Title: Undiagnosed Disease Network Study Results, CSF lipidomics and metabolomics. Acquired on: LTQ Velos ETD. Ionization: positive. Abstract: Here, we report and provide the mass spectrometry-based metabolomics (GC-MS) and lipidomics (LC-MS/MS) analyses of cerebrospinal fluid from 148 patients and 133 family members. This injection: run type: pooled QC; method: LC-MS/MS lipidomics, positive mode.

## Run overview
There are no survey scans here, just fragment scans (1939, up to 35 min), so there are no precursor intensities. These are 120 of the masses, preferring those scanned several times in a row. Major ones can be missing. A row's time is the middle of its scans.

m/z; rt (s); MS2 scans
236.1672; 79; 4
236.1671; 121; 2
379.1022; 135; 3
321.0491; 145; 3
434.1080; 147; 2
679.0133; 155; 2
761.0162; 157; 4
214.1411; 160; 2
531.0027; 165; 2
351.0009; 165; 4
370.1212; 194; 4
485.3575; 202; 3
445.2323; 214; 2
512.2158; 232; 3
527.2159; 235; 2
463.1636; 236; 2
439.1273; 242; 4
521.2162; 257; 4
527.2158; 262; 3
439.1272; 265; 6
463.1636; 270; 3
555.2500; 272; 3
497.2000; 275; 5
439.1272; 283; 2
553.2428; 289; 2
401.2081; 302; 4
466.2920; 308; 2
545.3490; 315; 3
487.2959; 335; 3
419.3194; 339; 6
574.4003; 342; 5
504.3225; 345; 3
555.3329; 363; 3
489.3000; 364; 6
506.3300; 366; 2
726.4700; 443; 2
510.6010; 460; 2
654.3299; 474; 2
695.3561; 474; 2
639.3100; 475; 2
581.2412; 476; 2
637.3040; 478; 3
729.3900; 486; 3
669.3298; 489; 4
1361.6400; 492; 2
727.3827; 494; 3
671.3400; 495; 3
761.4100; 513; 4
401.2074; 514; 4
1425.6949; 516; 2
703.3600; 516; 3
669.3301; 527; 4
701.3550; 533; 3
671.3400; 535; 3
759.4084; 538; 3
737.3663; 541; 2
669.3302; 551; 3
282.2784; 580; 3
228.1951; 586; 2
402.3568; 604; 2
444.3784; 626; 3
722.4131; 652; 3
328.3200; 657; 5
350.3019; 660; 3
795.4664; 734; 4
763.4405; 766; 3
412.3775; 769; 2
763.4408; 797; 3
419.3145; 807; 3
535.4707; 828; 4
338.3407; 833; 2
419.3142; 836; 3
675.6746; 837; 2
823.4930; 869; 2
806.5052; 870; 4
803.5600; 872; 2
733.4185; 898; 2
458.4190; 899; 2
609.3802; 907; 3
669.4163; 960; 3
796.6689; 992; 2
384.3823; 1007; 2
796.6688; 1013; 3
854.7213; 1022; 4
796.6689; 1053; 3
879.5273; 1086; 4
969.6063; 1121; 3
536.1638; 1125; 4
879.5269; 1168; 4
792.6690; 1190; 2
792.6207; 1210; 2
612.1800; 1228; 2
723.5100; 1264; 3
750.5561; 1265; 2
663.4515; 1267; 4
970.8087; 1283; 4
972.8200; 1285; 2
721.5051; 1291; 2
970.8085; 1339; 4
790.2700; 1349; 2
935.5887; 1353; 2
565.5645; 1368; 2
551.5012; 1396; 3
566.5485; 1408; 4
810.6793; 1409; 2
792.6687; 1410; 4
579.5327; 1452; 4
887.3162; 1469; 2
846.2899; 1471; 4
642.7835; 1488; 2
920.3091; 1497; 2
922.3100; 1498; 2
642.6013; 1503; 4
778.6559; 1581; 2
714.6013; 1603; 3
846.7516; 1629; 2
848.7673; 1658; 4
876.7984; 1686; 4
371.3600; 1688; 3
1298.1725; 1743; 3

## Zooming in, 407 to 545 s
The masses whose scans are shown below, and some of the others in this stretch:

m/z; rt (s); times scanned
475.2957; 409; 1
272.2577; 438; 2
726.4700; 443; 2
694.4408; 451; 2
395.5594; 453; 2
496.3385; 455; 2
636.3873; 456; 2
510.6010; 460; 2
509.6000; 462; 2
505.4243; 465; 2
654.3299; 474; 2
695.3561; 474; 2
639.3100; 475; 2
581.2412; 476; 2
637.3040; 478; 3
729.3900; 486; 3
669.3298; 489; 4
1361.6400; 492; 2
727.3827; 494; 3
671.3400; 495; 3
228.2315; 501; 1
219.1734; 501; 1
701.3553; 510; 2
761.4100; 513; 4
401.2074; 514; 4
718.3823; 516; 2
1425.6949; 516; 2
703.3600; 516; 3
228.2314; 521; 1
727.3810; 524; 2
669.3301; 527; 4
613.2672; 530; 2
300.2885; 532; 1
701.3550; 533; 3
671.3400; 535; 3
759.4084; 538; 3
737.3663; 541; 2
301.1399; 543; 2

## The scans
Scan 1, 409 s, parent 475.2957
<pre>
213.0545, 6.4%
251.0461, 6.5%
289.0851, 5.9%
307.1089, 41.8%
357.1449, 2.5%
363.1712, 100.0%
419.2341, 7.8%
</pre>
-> Tentatively bis(2,4-ditert-butylphenyl) hydrogen phosphate, CC(C)(C)c1ccc(OP(=O)(O)Oc2ccc(C(C)(C)C)cc2C(C)(C)C)c(C(C)(C)C)c1 (C28H43O4P, [M+H]+). Confidence 0.58.
Ranked candidates for C28H43O4P [M+H]+:
bis(2,4-ditert-butylphenyl) hydrogen phosphate, CC(C)(C)c1ccc(OP(=O)(O)Oc2ccc(C(C)(C)C)cc2C(C)(C)C)c(C(C)(C)C)c1: 0.58
not listed: 0.42
Peak formulas, by exact mass:
m/z 419.2341 C24H36O4P+ (C4H8 lost)
m/z 363.1712 C20H28O4P+ (C8H16 lost)
m/z 307.1089 C16H20O4P+ (C12H24 lost)
m/z 251.0461 C12H12O4P+

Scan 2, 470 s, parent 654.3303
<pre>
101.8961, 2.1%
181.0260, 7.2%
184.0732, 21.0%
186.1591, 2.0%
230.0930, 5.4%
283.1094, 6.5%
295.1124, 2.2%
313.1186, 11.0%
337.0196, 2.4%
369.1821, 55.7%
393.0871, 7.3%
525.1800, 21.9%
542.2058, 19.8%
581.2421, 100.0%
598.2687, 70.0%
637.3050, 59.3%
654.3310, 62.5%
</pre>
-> Best ion formula, uncertain: C33H54NO8P2+. A better scan would help confirm this. Confidence 0.75.
Peak formulas, by exact mass:
m/z 654.3310 C33H54NO8P2+ (precursor)
m/z 637.3050 C33H51O8P2+ (NH3 lost)
m/z 598.2687 C29H46NO8P2+ (C4H8 lost)
m/z 581.2421 C29H43O8P2+ (C4H11N lost)
m/z 542.2058 C25H38NO8P2+ (C8H16 lost)
m/z 525.1800 C25H35O8P2+ (C8H19N lost)
m/z 369.1821 C19H30O5P+
m/z 313.1186 C15H22O5P+
m/z 283.1094 C14H20O4P+
m/z 230.0930 C10H17NO3P+
m/z 184.0732 C5H15NO4P+
m/z 181.0260 C5H10O5P+

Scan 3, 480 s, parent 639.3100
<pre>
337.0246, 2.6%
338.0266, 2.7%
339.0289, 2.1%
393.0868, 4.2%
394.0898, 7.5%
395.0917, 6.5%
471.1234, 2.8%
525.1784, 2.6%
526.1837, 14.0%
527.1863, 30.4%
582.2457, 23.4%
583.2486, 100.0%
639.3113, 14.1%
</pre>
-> Losses from the precursor: C4H8 to 583.2486. Formula candidates: C31H47N2O12+, score 0.20.

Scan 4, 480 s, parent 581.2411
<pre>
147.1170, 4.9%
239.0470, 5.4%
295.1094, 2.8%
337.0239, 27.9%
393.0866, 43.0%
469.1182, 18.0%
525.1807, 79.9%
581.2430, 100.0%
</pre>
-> Losses from the precursor: C4H8 to 525.1807. Fragments with one fitting formula: 147.1170 C11H15+.

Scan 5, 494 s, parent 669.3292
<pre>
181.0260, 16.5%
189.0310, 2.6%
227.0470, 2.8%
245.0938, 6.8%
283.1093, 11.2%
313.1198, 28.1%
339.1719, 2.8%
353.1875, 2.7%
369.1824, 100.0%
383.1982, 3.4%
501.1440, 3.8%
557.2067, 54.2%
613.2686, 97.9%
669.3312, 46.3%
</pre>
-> Losses from the precursor: C4H8 to 613.2686. Formula candidates: C34H55O9P2+, score 0.19.

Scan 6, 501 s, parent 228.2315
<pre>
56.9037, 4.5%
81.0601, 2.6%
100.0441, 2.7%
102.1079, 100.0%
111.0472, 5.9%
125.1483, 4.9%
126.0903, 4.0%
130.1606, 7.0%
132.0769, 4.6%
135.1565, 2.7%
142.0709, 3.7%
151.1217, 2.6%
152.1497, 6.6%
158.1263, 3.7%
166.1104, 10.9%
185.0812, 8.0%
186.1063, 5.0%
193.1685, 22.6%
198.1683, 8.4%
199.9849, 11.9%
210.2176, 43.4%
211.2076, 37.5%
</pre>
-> Best ion formula, uncertain: C14H30NO+. A better scan would help confirm this. Some main peaks are unassigned, so the spectrum may be mixed.

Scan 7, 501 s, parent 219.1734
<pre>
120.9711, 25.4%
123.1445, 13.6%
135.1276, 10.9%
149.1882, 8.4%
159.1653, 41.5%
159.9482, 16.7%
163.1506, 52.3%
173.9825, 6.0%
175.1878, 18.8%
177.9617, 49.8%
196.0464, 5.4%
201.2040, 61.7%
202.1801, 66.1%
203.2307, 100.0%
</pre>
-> Best ion formula, uncertain: C15H23O+. A better scan would help confirm this. Some main peaks are unassigned, so the spectrum may be mixed.

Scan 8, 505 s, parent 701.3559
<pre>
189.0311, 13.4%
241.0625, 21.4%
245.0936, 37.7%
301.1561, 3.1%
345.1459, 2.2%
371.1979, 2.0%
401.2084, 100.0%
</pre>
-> Best ion formula, uncertain: C35H59O10P2+. Confidence 0.75.
Peak formulas, by exact mass:
m/z 401.2084 C20H34O6P+
m/z 245.0936 C11H18O4P+
m/z 241.0625 C11H14O4P+
m/z 189.0311 C7H10O4P+

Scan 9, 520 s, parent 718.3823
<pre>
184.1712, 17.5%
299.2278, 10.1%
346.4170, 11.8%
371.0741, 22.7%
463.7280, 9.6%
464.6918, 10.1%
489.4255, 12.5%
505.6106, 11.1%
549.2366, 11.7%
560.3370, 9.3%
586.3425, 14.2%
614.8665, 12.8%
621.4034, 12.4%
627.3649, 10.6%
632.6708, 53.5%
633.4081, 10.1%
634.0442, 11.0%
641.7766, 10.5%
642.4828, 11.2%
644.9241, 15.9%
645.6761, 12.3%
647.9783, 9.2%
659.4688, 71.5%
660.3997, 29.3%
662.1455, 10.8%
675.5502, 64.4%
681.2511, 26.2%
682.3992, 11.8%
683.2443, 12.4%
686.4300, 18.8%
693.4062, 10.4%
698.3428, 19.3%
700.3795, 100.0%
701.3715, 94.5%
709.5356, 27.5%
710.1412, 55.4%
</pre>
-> Best ion formula, uncertain: C35H62NO10P2+. Another ion of the same compound would help confirm this.

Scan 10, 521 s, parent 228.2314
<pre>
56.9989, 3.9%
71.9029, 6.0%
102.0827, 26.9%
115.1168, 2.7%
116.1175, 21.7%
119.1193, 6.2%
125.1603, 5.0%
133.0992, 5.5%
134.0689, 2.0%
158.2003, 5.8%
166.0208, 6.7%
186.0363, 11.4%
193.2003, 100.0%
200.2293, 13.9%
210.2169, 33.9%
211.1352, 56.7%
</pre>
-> Ion formula C14H30NO+; adduct and structure open. A better scan would help confirm this. Some main peaks are unassigned, so the spectrum may be mixed.

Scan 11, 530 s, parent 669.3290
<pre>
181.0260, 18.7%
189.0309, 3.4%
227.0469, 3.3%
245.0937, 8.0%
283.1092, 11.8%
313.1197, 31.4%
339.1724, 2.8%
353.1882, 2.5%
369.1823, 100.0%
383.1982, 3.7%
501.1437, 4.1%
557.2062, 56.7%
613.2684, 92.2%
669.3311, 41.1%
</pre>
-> Losses from the precursor: C4H8 to 613.2684. Formula candidates: C34H55O9P2+, score 0.20.

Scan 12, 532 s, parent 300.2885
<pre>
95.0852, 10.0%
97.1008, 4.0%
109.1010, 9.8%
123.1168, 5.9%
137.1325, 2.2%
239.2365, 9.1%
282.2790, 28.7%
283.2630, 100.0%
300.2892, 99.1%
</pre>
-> Likely Palmitoylethanolamide, CCCCCCCCCCCCCCCC(=O)NCCO or a close isomer (C18H37NO2, [M+H]+). Confidence 0.75.
Peak formulas, by exact mass:
m/z 300.2892 C18H38NO2+ (precursor)
m/z 283.2630 C18H35O2+ (NH3 lost)
m/z 282.2790 C18H36NO+ (H2O lost)
m/z 239.2365 C16H31O+ (C2H7NO lost)
m/z 123.1168 C9H15+
m/z 109.1010 C8H13+
m/z 95.0852 C7H11+

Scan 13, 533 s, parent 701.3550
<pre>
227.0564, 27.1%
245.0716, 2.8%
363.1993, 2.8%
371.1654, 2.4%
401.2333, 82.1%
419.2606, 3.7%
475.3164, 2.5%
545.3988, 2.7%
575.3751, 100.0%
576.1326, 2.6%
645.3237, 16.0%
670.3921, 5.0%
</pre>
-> Best ion formula, uncertain: C35H59O10P2+. A better scan would help confirm this.

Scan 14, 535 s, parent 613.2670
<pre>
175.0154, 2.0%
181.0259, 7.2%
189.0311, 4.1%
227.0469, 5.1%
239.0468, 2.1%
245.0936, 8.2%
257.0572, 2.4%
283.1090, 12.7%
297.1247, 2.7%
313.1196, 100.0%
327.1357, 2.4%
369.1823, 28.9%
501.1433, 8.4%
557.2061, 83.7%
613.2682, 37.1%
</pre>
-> Losses from the precursor: C4H8 to 557.2061. Formula candidates: C30H47O9P2+, score 0.32.

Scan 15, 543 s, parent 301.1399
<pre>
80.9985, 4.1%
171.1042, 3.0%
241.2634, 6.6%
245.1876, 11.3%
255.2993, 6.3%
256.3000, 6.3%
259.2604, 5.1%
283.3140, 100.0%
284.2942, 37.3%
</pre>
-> Best ion formula, uncertain: C16H22NaO4+.

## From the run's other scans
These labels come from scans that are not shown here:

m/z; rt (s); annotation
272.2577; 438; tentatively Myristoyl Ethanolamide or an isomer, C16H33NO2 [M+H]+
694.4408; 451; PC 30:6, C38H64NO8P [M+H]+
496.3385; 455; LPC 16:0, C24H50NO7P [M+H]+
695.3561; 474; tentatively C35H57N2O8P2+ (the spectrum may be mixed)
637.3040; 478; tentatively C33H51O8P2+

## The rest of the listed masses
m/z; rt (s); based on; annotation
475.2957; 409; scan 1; tentatively bis(2,4-ditert-butylphenyl) hydrogen phosphate, C28H43O4P [M+H]+, usually a lab contaminant
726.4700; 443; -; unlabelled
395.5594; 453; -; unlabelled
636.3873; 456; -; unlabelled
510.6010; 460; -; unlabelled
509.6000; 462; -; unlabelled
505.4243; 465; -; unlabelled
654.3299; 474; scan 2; tentatively C33H54NO8P2+
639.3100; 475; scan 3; unlabelled
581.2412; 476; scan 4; unlabelled
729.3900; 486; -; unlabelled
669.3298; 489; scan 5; unlabelled
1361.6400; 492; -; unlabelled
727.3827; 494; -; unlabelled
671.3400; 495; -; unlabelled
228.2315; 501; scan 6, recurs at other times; tentatively C14H30NO+ (the spectrum may be mixed) (perhaps background, or a peak's tail)
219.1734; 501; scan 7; tentatively C15H23O+ (the spectrum may be mixed)
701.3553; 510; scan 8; tentatively C35H59O10P2+
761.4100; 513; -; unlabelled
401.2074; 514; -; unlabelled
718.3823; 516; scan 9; tentatively C35H62NO10P2+
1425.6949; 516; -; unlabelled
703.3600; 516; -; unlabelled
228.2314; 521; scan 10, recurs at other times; probably C14H30NO+ (the spectrum may be mixed) (perhaps background, or a peak's tail)
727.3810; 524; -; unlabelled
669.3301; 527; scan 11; unlabelled
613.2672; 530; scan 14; unlabelled
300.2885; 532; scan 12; likely Palmitoylethanolamide or an isomer, C18H37NO2 [M+H]+
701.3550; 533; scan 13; tentatively C35H59O10P2+
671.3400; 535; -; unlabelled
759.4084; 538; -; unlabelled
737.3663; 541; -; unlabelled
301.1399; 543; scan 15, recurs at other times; tentatively C16H22NaO4+ (perhaps background, or a peak's tail)